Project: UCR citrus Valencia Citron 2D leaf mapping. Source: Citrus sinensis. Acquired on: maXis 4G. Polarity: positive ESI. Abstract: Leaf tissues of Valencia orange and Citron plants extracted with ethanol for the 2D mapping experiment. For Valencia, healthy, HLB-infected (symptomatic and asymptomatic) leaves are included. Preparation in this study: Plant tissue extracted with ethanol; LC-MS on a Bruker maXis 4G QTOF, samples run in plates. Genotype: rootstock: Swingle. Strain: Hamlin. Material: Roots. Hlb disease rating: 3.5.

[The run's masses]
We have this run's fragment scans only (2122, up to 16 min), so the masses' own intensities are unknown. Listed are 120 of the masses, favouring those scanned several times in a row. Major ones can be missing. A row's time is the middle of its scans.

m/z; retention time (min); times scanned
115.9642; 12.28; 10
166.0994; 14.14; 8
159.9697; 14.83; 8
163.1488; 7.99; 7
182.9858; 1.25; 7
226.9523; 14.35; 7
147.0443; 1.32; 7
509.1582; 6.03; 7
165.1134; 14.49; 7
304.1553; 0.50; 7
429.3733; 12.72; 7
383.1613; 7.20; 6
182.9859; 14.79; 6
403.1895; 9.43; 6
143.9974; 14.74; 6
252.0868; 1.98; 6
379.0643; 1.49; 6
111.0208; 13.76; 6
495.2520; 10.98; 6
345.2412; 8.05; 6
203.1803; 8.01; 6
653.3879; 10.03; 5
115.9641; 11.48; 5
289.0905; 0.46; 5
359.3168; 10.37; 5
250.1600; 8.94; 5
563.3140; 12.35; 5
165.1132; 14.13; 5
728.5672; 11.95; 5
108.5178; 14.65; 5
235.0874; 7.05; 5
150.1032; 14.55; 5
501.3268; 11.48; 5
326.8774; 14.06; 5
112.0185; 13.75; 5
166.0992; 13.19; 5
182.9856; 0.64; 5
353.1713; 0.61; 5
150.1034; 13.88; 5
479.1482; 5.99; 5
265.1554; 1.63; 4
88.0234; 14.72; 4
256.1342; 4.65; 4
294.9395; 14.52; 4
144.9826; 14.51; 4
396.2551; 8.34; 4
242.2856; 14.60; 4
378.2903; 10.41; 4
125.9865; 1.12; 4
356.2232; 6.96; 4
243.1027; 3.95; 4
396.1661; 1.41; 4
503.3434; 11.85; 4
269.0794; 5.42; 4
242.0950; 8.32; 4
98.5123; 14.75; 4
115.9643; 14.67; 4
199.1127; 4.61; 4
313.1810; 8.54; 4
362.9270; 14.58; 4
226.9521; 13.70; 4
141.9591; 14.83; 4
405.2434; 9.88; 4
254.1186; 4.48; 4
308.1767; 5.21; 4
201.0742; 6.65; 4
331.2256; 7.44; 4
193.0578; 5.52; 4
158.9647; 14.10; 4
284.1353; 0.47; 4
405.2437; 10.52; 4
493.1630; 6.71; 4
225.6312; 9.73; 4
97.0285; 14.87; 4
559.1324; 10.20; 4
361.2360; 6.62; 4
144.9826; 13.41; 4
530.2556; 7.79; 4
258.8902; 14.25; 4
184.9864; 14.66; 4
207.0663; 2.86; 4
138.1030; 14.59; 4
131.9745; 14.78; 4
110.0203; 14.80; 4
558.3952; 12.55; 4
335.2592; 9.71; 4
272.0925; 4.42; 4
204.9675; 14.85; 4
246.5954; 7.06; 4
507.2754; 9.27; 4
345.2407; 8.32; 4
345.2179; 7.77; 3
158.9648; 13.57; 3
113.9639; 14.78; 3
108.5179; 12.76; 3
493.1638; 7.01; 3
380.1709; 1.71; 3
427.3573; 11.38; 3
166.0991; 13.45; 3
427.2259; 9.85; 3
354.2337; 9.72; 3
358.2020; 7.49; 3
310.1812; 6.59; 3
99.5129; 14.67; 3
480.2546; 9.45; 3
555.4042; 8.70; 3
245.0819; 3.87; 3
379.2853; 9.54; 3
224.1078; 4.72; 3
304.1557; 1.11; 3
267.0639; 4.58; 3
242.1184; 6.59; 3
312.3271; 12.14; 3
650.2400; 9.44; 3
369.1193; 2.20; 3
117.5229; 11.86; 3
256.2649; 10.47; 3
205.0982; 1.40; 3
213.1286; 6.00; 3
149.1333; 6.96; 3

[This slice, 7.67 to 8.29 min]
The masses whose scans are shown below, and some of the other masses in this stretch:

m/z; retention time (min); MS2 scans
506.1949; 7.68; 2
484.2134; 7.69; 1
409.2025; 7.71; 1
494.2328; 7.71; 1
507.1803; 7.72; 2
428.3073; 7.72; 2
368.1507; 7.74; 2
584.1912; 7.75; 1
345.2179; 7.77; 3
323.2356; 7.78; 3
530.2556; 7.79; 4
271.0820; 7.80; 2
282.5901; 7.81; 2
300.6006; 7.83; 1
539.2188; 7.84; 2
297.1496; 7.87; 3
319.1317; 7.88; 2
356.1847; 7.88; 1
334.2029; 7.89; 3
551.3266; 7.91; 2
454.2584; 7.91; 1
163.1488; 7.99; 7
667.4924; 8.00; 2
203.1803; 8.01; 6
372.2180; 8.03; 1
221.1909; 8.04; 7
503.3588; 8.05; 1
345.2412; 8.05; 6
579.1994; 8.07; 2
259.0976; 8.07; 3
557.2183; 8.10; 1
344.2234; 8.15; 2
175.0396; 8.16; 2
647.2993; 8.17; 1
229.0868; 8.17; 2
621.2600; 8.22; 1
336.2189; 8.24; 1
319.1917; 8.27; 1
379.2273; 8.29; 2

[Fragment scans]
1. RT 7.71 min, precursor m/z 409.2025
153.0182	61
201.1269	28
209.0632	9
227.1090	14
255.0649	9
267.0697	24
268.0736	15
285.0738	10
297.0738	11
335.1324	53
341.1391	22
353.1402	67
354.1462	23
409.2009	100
Likely formula C25H28O5 ([M+H]+, ion C25H29O5+).
Structure candidates for C25H28O5 [M+H]+, most likely first:
- Abyssinone V, CC(C)=CCc1cc(C2CC(=O)c3c(O)cc(O)cc3O2)cc(CC=C(C)C)c1O (0.36)
- CC(C)=CCc1cc(C2CC(=O)c3c(O)cc(O)cc3O2)cc2c1OC(C)(C)CC2 (0.05)
- not listed (0.59)
Fragment ions:
- m/z 153.0182 C7H5O4+
- m/z 201.1269 C14H17O+
- m/z 255.0649 C15H11O4+
- m/z 285.0738 C16H13O5+
- m/z 297.0738 C17H13O5+
- m/z 341.1391 C20H21O5+ (C5H8 lost)
- m/z 353.1402 C21H21O5+ (C4H8 lost)
- m/z 409.2009 precursor

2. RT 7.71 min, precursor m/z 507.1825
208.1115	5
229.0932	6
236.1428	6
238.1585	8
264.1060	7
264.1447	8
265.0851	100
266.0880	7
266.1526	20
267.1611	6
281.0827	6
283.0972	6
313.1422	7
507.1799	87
Ion formula probably C30H28NaO6+. Another ion of the same compound would help confirm this.
Fragment ions:
- m/z 281.0827 C17H13O4+
- m/z 283.0972 C17H15O4+
- m/z 507.1799 precursor

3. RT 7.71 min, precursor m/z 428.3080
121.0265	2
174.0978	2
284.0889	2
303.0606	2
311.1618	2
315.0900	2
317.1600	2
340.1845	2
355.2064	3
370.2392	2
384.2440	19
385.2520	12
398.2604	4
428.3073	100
Ion formula probably C29H38N3+. This scan alone may not settle the call.
Fragment ions:
- m/z 384.2440 C26H30N3+ (C3H8 lost)
- m/z 398.2604 C27H32N3+ (C2H6 lost)
- m/z 428.3073 precursor

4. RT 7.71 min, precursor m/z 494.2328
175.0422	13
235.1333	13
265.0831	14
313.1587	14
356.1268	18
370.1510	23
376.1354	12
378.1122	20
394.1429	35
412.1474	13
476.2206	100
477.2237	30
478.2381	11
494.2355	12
C25H29FN7O3+ fits the precursor's mass; [M+H]+ of C25H28FN7O3. Structure not assigned.
Fragment ions:
- m/z 175.0422 C8H4FN4+
- m/z 378.1122 C18H13FN7O2+
- m/z 476.2206 C25H27FN7O2+ (H2O lost)

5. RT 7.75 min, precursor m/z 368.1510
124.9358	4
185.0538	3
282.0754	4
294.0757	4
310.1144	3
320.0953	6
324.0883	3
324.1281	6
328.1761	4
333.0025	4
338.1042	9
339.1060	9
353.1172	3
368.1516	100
The ion is C21H22NO5+. This scan alone may not settle the call.

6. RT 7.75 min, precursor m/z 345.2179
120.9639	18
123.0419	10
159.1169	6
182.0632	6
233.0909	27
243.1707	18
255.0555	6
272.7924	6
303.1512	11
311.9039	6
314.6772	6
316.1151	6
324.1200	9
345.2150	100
The ion is C16H35NaO4P+. This scan alone may not settle the call.

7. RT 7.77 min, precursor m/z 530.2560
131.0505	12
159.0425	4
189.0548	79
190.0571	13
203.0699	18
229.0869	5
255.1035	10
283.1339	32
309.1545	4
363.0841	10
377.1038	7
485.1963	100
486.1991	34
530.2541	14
Precursor loses C2H7N to 485.1963.

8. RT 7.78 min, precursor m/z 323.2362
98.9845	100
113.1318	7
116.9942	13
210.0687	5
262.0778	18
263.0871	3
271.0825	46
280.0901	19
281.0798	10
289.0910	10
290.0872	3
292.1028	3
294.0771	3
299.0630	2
Tentatively Bis(2-ethylhexyl) phosphate, CCCCC(CC)COP(=O)(O)OCC(CC)CCCC (C16H35O4P, [M+H]+). Much of the strong signal is not assigned to this ion.

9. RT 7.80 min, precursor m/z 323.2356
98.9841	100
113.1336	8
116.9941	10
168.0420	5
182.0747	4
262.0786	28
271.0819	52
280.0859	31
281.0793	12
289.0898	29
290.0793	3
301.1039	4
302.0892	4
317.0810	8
Tentatively Bis(2-ethylhexyl) phosphate, CCCCC(CC)COP(=O)(O)OCC(CC)CCCC (C16H35O4P, [M+H]+). Much of the strong signal is not assigned to this ion.

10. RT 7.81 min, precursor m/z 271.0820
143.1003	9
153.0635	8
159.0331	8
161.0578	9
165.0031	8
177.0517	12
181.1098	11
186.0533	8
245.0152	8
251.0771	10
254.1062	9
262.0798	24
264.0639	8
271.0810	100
Precursor loses HF to 251.0771.

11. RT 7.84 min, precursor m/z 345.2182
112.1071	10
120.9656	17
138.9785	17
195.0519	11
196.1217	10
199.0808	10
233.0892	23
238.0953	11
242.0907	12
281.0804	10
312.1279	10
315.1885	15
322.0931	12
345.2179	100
Comes out with scan 8, and together they fit one molecule, C16H35O4P, as [M+H]+ there and [M+Na]+ here. So this ion is probably C16H35NaO4P+.

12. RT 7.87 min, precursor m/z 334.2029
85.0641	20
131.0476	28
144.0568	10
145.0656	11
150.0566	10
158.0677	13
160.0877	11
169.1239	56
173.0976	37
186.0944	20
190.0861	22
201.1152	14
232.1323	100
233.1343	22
Likely formula C19H27NO4 ([M+H]+, ion C19H28NO4+).
Fragment ions:
- m/z 85.0641 C5H9O+
- m/z 131.0476 C9H7O+
- m/z 145.0656 C10H9O+
- m/z 190.0861 C11H12NO2+
- m/z 232.1323 C14H18NO2+

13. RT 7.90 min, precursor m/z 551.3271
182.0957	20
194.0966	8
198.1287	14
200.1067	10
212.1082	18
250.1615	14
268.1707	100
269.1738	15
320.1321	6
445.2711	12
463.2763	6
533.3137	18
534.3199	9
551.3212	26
Precursor loses H2O to 533.3137. Formula candidates: C28H47N4O5S+ 0.19.

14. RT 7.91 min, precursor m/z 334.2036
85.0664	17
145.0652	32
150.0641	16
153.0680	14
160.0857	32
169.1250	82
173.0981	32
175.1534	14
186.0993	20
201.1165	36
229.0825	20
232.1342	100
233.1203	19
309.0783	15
The ion is C19H28NO4+. This scan alone may not settle the call. Much of the strong signal is not assigned to this ion.

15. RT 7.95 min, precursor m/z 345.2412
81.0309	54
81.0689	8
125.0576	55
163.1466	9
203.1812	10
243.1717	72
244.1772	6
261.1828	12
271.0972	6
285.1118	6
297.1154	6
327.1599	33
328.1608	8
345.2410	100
Likely formula C20H34O3 ([M+Na]+, ion C20H34NaO3+).
Fragment ions:
- m/z 81.0309 C3H6NaO+
- m/z 81.0689 C6H9+
- m/z 125.0576 C5H10NaO2+
- m/z 243.1717 C15H24NaO+
- m/z 345.2410 precursor

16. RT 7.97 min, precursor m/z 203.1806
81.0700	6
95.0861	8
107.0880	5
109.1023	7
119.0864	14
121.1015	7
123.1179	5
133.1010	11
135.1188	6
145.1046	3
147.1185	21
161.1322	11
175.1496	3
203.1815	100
Precursor loses C2H4 to 175.1496, C3H6 to 161.1322, C4H8 to 147.1185, C5H8 to 135.1188. Low-mass fragments fit 161.1322 C12H17+, 133.1010 C10H13+, 123.1179 C9H15+, 121.1015 C9H13+, 119.0864 C9H11+, 109.1023 C8H13+, 95.0861 C7H11+, 81.0700 C6H9+.

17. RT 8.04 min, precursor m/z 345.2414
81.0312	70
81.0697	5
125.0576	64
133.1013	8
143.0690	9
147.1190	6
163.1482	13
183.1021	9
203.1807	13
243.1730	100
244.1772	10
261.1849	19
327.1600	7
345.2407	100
Likely formula C20H34O3 ([M+Na]+, ion C20H34NaO3+).
Structure candidates for C20H34O3 [M+Na]+, most likely first:
- CC(C)CC(=O)OC1CC2(C)OC(C)(C)C1CC1C(C)CCC12 (0.11)
- CC1=CCC2(C)CCC(O)(C(C)C)C2C(OC(=O)CC(C)C)C1 (0.05)
- CCC(C)C(=O)OC(C)(C)C12CC3CC(C1)C(C(C)(C)O)(C3)C2 (0.04)
- not listed (0.80)
Fragment ions:
- m/z 81.0312 C3H6NaO+
- m/z 81.0697 C6H9+
- m/z 125.0576 C5H10NaO2+
- m/z 133.1013 C10H13+
- m/z 163.1482 C12H19+
- m/z 183.1021 C10H15O3+
- m/z 203.1807 C15H23+
- m/z 261.1849 C17H25O2+
- m/z 345.2407 precursor

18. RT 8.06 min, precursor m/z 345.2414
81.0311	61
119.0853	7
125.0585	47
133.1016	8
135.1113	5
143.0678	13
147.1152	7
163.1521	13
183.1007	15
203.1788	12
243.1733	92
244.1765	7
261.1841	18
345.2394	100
Likely formula C20H34O3 ([M+Na]+, ion C20H34NaO3+).
Structure candidates for C20H34O3 [M+Na]+, most likely first:
- CC(C)CC(=O)OC1CC2(C)OC(C)(C)C1CC1C(C)CCC12 (0.11)
- CC1=CCC2(C)CCC(O)(C(C)C)C2C(OC(=O)CC(C)C)C1 (0.05)
- CCC(C)C(=O)OC(C)(C)C12CC3CC(C1)C(C(C)(C)O)(C3)C2 (0.04)
- not listed (0.80)
Fragment ions:
- m/z 81.0311 C3H6NaO+
- m/z 119.0853 C9H11+
- m/z 133.1016 C10H13+
- m/z 143.0678 C5H12NaO3+
- m/z 183.1007 C10H15O3+
- m/z 203.1788 C15H23+
- m/z 345.2394 precursor

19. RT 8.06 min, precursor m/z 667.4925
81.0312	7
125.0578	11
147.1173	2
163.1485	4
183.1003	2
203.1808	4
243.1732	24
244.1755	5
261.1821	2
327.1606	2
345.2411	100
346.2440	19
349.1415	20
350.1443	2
Elutes with scan 15, and the two masses fit one molecule, C20H34O3, as [M+Na]+ there and [2M+Na]+ here. So this ion is probably C40H68NaO6+.
Fragment ions:
- m/z 81.0312 C3H6NaO+
- m/z 125.0578 C5H10NaO2+
- m/z 203.1808 C15H23+

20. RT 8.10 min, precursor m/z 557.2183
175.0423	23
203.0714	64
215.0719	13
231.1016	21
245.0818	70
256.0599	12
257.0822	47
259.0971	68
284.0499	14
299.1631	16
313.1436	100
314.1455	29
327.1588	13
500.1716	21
Likely formula C33H32O8 ([M+H]+, ion C33H33O8+).
Structure candidates for C33H32O8 [M+H]+, most likely first:
- C=CC(C)(C)c1c2c(c(OC3c4c(ccc5ccc(=O)oc45)OC(C)(C)C3O)c3ccc(=O)oc13)C=CC(C)(C)O2 (0.08)
- C=CC(C)(C)c1c2c(cc3ccc(=O)oc13)C(OC1c3c(ccc4ccc(=O)oc34)OC(C)(C)C1O)=CC(C)(C)O2 (0.04)
- not listed (0.88)
Fragment ions:
- m/z 203.0714 C12H11O3+
- m/z 215.0719 C13H11O3+
- m/z 231.1016 C14H15O3+
- m/z 245.0818 C14H13O4+
- m/z 257.0822 C15H13O4+
- m/z 259.0971 C15H15O4+
- m/z 299.1631 C19H23O3+
- m/z 313.1436 C19H21O4+
- m/z 327.1588 C20H23O4+

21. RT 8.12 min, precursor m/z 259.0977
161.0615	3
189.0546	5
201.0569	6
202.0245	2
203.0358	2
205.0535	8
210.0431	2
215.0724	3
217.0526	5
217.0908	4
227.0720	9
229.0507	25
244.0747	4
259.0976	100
The ion is C15H15O4+. This scan alone may not settle the call.
Structure candidates for C15H14O4 [M+H]+, most likely first:
- 5-Methoxyseselin, COc1cc2c(c3oc(=O)ccc13)C=CC(C)(C)O2 (0.09)
- 5-hydroxy-2,2,8-trimethylpyrano[3,2-g]chromen-6-one, Cc1cc(=O)c2c(O)c3c(cc2o1)OC(C)(C)C=C3 (0.06)
- Ptaeroxylin, CC1=CCc2c(cc3oc(C)cc(=O)c3c2O)OC1 (0.04)
- not listed (0.81)
Fragment ions:
- m/z 189.0546 C11H9O3+ (C4H6O lost)
- m/z 227.0720 C14H11O3+ (CH4O lost)
- m/z 229.0507 C13H9O4+ (C2H6 lost)
- m/z 259.0976 precursor

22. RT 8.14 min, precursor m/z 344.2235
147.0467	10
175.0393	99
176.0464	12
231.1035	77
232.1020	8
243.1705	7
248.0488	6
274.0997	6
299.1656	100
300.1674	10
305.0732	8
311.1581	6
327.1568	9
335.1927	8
The ion is C21H30NO3+. This scan alone may not settle the call.
Fragment ions:
- m/z 175.0393 C10H7O3+
- m/z 299.1656 C19H23O3+ (C2H7N lost)

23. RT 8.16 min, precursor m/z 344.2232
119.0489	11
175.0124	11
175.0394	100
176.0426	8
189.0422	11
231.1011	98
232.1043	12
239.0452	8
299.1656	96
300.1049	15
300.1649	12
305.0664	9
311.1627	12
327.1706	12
The ion is C21H30NO3+. This scan alone may not settle the call.
Fragment ions:
- m/z 119.0489 C8H7O+
- m/z 175.0394 C10H7O3+
- m/z 231.1011 C14H15O3+
- m/z 299.1656 C19H23O3+ (C2H7N lost)

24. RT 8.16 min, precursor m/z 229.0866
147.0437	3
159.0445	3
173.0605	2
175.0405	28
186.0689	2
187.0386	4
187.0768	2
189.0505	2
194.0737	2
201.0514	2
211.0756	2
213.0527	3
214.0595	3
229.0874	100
The ion is C14H13O3+. This scan alone may not settle the call.

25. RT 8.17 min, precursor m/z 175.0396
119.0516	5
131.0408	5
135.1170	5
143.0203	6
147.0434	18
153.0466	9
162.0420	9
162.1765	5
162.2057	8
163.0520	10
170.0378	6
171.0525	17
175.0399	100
Ion formula probably C10H7O3+. This scan alone may not settle the call.

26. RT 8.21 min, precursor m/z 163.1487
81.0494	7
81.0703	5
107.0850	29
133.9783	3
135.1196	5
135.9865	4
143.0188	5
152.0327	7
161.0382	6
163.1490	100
The ion is C12H19+. This scan alone may not settle the call.

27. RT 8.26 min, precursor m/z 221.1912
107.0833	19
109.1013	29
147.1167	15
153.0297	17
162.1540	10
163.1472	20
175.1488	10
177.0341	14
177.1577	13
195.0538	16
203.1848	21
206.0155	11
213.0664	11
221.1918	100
Ion formula probably C15H25O+.

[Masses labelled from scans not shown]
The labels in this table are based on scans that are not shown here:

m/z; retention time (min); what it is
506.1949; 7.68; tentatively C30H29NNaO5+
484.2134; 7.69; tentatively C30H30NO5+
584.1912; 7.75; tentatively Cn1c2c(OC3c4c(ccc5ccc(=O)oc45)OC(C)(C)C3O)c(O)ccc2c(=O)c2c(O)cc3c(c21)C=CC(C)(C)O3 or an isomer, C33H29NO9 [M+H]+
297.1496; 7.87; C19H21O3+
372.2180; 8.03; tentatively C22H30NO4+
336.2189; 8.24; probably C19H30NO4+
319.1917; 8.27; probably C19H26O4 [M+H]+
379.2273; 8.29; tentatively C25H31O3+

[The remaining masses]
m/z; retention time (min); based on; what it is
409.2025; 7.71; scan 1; probably C25H28O5 [M+H]+
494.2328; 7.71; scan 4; probably C25H28FN7O3 [M+H]+
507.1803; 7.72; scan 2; tentatively C30H28NaO6+
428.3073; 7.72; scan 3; tentatively C29H38N3+
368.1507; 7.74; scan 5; probably C21H22NO5+
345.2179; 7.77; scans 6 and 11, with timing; probably [M+Na]+ of the molecule that gives 323.2356 (tentatively Bis(2-ethylhexyl) phosphate), usually a lab contaminant
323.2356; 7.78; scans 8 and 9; tentatively Bis(2-ethylhexyl) phosphate, C16H35O4P [M+H]+ (the spectrum may be mixed), usually a lab contaminant
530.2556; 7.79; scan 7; unknown
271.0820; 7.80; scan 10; unknown
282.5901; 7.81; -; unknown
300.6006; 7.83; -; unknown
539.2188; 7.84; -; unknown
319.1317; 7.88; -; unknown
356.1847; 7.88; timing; probably [M+Na]+ of the molecule that gives 334.2029 (C19H27NO4)
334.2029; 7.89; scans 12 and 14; probably C19H27NO4 [M+H]+
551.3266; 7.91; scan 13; unknown
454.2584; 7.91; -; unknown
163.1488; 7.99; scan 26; probably C12H19+
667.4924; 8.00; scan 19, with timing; probably [2M+Na]+ of the molecule that gives 345.2412 (C20H34O3)
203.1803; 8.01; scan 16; unknown
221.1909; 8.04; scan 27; tentatively C15H25O+
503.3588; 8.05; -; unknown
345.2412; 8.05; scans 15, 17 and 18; probably C20H34O3 [M+Na]+
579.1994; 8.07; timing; probably [M+Na]+ of the molecule that gives 557.2183 (C33H32O8)
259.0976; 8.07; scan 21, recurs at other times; probably C15H15O4+ (perhaps background, or a peak's tail)
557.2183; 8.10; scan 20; probably C33H32O8 [M+H]+
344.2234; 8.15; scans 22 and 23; probably C21H30NO3+
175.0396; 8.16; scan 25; tentatively C10H7O3+
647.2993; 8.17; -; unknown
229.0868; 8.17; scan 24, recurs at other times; probably C14H13O3+ (perhaps background, or a peak's tail)
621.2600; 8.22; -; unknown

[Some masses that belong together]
- At 7.78 min, 2 masses probably come from one molecule, tentatively Bis(2-ethylhexyl) phosphate (C16H35O4P), usually a lab contaminant: 323.2356 [M+H]+ and 345.2179 [M+Na]+.
- At 7.89 min, 2 masses probably come from one molecule, C19H27NO4: 334.2029 [M+H]+ and 356.1847 [M+Na]+.
- At 8.05 min, 2 masses probably come from one molecule, C20H34O3: 345.2412 [M+Na]+ and 667.4924 [2M+Na]+.
- At 8.10 min, 2 masses probably come from one molecule, C33H32O8: 557.2183 [M+H]+ and 579.1994 [M+Na]+.